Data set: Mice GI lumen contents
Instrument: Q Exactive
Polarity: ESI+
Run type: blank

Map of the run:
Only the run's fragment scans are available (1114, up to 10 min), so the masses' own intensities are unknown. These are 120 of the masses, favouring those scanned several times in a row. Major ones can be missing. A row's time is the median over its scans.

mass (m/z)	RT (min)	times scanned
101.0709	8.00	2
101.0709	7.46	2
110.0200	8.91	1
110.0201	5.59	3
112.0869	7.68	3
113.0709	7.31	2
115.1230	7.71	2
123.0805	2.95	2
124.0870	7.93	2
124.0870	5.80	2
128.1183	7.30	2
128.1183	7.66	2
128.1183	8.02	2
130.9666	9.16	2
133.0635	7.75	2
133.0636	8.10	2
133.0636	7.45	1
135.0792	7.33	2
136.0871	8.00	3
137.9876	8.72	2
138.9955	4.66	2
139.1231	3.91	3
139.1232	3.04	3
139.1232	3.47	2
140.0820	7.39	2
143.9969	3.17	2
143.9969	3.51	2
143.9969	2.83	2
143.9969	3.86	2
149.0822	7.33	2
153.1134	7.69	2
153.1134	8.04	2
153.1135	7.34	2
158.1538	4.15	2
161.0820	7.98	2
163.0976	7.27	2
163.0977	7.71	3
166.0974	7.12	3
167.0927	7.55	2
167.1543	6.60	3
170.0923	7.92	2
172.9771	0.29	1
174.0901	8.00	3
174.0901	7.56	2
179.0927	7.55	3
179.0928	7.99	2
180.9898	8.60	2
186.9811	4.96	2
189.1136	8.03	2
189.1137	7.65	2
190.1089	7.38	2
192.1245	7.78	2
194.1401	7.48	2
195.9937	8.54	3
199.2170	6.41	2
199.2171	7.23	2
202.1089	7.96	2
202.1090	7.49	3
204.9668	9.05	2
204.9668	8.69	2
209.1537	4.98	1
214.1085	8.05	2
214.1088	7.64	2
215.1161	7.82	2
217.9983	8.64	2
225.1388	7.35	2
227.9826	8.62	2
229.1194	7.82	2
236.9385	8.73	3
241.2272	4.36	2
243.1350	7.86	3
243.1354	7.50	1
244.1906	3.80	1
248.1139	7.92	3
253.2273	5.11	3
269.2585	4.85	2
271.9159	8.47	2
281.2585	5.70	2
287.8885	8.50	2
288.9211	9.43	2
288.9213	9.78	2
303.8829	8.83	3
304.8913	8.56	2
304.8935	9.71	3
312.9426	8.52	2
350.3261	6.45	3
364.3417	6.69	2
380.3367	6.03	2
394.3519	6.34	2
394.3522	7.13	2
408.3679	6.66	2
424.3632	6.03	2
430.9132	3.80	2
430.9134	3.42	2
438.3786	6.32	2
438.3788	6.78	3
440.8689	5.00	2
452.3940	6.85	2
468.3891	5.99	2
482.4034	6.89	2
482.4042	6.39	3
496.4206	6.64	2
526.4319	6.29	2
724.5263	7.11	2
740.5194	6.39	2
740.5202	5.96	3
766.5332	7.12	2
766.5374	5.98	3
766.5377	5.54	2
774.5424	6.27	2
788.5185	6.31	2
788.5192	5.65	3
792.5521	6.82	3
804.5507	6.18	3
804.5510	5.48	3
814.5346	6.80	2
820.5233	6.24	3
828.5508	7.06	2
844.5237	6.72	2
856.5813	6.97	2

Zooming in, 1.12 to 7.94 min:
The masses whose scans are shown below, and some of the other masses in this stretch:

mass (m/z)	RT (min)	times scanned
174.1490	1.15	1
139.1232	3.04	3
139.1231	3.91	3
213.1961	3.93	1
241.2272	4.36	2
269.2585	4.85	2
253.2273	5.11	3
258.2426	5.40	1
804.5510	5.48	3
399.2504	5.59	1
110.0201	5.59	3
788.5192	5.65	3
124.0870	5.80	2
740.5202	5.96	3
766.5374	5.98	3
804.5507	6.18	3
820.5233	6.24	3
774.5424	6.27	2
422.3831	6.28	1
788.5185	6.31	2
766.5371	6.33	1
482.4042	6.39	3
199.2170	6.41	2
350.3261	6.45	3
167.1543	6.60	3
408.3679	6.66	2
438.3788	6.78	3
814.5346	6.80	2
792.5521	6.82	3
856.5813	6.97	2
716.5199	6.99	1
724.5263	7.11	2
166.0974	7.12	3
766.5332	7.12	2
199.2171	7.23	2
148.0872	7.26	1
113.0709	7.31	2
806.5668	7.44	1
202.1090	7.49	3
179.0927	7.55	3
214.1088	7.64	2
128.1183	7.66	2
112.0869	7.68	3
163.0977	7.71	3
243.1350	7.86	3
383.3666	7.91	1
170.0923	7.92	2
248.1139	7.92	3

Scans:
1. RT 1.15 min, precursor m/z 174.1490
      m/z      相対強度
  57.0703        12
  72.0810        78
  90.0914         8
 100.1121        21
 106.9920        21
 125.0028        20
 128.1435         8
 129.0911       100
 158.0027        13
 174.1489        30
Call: Fragment formulas: 129.0911 C7H13O2+, 128.1435 C8H18N+, 100.1121 C6H14N+, 90.0914 C4H12NO+, 72.0810 C4H10N+, 57.0703 C4H9+. Likely formula C9H19NO2 ([M+H]+, ion C9H20NO2+).
Possible structures for C9H19NO2 [M+H]+ (probability):
- 0.09 2-(dimethylamino)ethyl 3-methylbutanoate, CC(C)CC(=O)OCCN(C)C
- 0.05 2-(dimethylamino)ethyl 2-methylbutanoate, CCC(C)C(=O)OCCN(C)C
- 0.04 2-(ethylamino)ethyl 3-methylbutanoate, CCNCCOC(=O)CC(C)C
- 0.04 1-(dimethylamino)ethyl pentanoate, CCCCC(=O)OC(C)N(C)C
- 0.78 other

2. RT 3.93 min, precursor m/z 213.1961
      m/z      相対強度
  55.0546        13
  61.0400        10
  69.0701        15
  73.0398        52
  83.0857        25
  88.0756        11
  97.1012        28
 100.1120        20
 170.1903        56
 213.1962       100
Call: Peaks explained: 170.1903 C11H24N+, 97.1012 C7H13+, 73.0398 C2H5N2O+. Likely formula C12H24N2O ([M+H]+, ion C12H25N2O+).
Possible structures for C12H24N2O [M+H]+ (probability):
- 0.07 C=CCCCCCCCCCNC(N)=O (in silico)
- 0.03 5-nonyl-4,5-dihydro-1,3-oxazol-2-amine, CCCCCCCCCC1CN=C(N)O1
- 0.90 other

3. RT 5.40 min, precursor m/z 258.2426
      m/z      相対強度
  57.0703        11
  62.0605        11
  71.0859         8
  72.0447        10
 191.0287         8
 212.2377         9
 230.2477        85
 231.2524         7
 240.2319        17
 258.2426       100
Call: Peaks explained: 240.2319 C15H30NO+, 230.2477 C14H32NO+, 212.2377 C14H30N+, 72.0447 C3H6NO+, 62.0605 C2H8NO+, 57.0703 C4H9+. Likely formula C15H31NO2 ([M+H]+, ion C15H32NO2+).
Possible structures for C15H31NO2 [M+H]+ (probability):
- 0.20 CCCCCCCCCCCCN(C=O)CCO (in silico)
- 0.80 other

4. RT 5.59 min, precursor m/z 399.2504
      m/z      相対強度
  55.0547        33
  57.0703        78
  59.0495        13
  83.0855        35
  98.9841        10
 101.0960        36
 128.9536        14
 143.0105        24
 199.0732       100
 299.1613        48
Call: Peaks explained: 199.0732 C6H16O5P+, 57.0703 C4H9+. Ion formula C18H40O7P+; adduct and structure open.

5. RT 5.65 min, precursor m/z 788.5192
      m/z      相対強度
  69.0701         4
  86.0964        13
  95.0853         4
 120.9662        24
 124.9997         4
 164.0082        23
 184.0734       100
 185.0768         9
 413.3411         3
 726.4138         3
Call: Ion formula C43H76NNaO8P+; adduct and structure open. This ion alone may not settle the call.

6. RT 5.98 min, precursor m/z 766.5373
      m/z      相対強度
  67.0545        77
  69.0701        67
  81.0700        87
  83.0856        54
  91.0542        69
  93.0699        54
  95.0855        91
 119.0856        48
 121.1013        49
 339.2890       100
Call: Assigned product ions: 339.2890 C21H39O3+, 95.0855 C7H11+. Ion formula C43H77NO8P+; adduct and structure open.

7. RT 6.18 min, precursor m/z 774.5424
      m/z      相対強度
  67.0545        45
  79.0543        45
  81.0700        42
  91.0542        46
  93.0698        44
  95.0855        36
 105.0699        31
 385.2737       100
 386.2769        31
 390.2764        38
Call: Peaks explained: 385.2737 C25H37O3+, 93.0698 C7H9+, 91.0542 C7H7+, 81.0700 C6H9+, 79.0543 C6H7+, 67.0545 C5H7+. Ion formula C45H77NO7P+; adduct and structure open. Class: Glycerophospholipids.

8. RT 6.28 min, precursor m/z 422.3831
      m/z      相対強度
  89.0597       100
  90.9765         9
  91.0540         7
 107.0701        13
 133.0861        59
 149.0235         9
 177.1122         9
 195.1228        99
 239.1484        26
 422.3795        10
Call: Peaks explained: 195.1228 C8H19O5+, 107.0701 C4H11O3+. Likely formula C23H48O5 ([M+NH4]+, ion C23H52NO5+).
Possible structures for C23H48O5 [M+NH4]+ (probability):
- 0.48 2-[2-[2-(2-pentadecoxyethoxy)ethoxy]ethoxy]ethanol, CCCCCCCCCCCCCCCOCCOCCOCCOCCO
- 0.52 other

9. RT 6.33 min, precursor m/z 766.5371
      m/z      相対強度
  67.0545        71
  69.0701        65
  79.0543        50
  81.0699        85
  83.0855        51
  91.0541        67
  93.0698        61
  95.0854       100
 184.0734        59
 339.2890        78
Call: Fragments: 339.2890 C21H39O3+, 95.0854 C7H11+, 81.0699 C6H9+, 67.0545 C5H7+. Ion formula C43H77NO8P+; adduct and structure open.

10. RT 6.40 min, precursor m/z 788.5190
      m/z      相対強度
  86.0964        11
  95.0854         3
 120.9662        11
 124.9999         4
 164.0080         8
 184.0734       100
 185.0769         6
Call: Ion formula C43H76NNaO8P+; adduct and structure open. This ion alone may not settle the call.

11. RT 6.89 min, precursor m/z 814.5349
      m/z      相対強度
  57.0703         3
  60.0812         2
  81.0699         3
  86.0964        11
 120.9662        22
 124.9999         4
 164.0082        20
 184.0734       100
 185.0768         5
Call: Ion formula C45H78NNaO8P+; adduct and structure open. Class: Glycerophospholipids. This ion alone may not settle the call.

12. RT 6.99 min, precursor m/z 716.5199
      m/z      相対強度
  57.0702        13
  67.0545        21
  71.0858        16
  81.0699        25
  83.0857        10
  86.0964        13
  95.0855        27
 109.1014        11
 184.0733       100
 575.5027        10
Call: Assigned product ions: 184.0733 C5H15NO4P+, 95.0855 C7H11+, 81.0699 C6H9+, 71.0858 C5H11+, 67.0545 C5H7+, 57.0702 C4H9+. Ion formula C39H75NO8P+; adduct and structure open.

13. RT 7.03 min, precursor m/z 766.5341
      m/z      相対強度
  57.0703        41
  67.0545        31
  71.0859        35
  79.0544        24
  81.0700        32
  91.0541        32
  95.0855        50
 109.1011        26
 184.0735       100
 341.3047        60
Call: Peaks explained: 341.3047 C21H41O3+, 184.0735 C5H15NO4P+, 95.0855 C7H11+, 81.0700 C6H9+, 71.0859 C5H11+, 57.0703 C4H9+. Likely formula C43H76NO8P ([M+H]+, ion C43H77NO8P+).

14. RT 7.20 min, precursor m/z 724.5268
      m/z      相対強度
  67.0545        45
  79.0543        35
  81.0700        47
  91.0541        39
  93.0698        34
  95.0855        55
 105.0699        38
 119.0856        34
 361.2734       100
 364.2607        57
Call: Fragment formulas: 364.2607 C18H39NO4P+, 361.2734 C23H37O3+, 95.0855 C7H11+. Ion formula C41H75NO7P+; adduct and structure open.

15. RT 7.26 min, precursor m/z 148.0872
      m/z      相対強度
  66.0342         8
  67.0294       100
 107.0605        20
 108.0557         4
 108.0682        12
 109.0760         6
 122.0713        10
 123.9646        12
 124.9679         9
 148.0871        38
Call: Assigned product ions: 122.0713 C6H8N3+, 107.0605 C6H7N2+, 67.0294 C3H3N2+. Ion formula C8H10N3+; adduct and structure open.

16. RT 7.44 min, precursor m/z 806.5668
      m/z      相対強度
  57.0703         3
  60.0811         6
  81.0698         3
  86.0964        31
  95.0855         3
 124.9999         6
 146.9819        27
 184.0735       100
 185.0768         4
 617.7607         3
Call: Assigned product ions: 184.0735 C5H15NO4P+, 124.9999 C2H6O4P+, 86.0964 C5H12N+. [M+H]+ of PC 38:6, C46H80NO8P.

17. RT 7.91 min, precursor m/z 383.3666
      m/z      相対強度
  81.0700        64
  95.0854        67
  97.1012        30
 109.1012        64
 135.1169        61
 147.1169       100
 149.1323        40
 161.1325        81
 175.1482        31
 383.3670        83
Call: Ion formula C28H47+; adduct and structure open. Class: Steroids and steroid derivatives.
Possible structures (probability):
- 0.26 Campesterol, CC(C)C(C)CCC(C)C1CCC2C3CC=C4CC(O)CCC4(C)C3CCC12C as [M+H-H2O]+
- 0.04 6alpha-hydroxycampestanol, CC(C)C(C)CCC(C)C1CCC2C3CC(O)C4CC(O)CCC4(C)C3CCC12C as [M+H-2H2O]+
- 0.70 other

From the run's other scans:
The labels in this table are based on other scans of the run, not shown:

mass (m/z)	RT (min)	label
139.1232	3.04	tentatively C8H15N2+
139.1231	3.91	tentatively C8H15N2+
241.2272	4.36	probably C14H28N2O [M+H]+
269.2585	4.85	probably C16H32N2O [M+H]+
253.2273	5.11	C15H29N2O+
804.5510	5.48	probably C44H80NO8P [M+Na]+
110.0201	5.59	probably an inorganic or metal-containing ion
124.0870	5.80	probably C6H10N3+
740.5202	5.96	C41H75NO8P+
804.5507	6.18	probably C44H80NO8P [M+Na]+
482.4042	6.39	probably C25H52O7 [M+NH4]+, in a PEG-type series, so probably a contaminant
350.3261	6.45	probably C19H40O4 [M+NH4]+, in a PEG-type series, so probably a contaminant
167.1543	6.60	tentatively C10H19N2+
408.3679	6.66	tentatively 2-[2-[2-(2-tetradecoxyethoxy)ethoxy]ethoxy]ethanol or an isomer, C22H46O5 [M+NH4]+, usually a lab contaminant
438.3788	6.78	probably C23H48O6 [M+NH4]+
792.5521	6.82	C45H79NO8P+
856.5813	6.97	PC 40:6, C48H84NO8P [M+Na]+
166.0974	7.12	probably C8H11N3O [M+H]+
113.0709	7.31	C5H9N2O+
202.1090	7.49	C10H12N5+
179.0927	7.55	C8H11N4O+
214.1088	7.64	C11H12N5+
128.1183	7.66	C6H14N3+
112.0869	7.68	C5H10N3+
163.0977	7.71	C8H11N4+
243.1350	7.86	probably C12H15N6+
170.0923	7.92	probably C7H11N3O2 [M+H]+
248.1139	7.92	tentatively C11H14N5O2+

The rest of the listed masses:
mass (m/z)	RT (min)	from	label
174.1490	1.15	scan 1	probably C9H19NO2 [M+H]+
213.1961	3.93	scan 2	probably C12H24N2O [M+H]+
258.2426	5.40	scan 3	probably C15H31NO2 [M+H]+
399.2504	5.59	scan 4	C18H40O7P+
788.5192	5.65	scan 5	probably C43H76NNaO8P+
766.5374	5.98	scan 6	C43H77NO8P+
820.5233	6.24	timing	probably [M+K]+ of the molecule that gives 804.5507 (C44H80NO8P)
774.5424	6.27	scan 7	C45H77NO7P+
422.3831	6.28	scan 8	probably C23H48O5 [M+NH4]+
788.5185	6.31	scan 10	probably C43H76NNaO8P+
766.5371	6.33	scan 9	C43H77NO8P+
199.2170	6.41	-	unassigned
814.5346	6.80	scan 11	probably C45H78NNaO8P+
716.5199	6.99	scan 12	C39H75NO8P+
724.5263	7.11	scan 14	C41H75NO7P+
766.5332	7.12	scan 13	probably C43H76NO8P [M+H]+
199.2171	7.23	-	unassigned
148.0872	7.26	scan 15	C8H10N3+
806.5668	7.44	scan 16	PC 38:6, C46H80NO8P [M+H]+
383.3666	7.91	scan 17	C28H47+

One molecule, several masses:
- At 6.18 min, 2 masses probably come from one molecule, C44H80NO8P: 804.5507 [M+Na]+ and 820.5233 [M+K]+.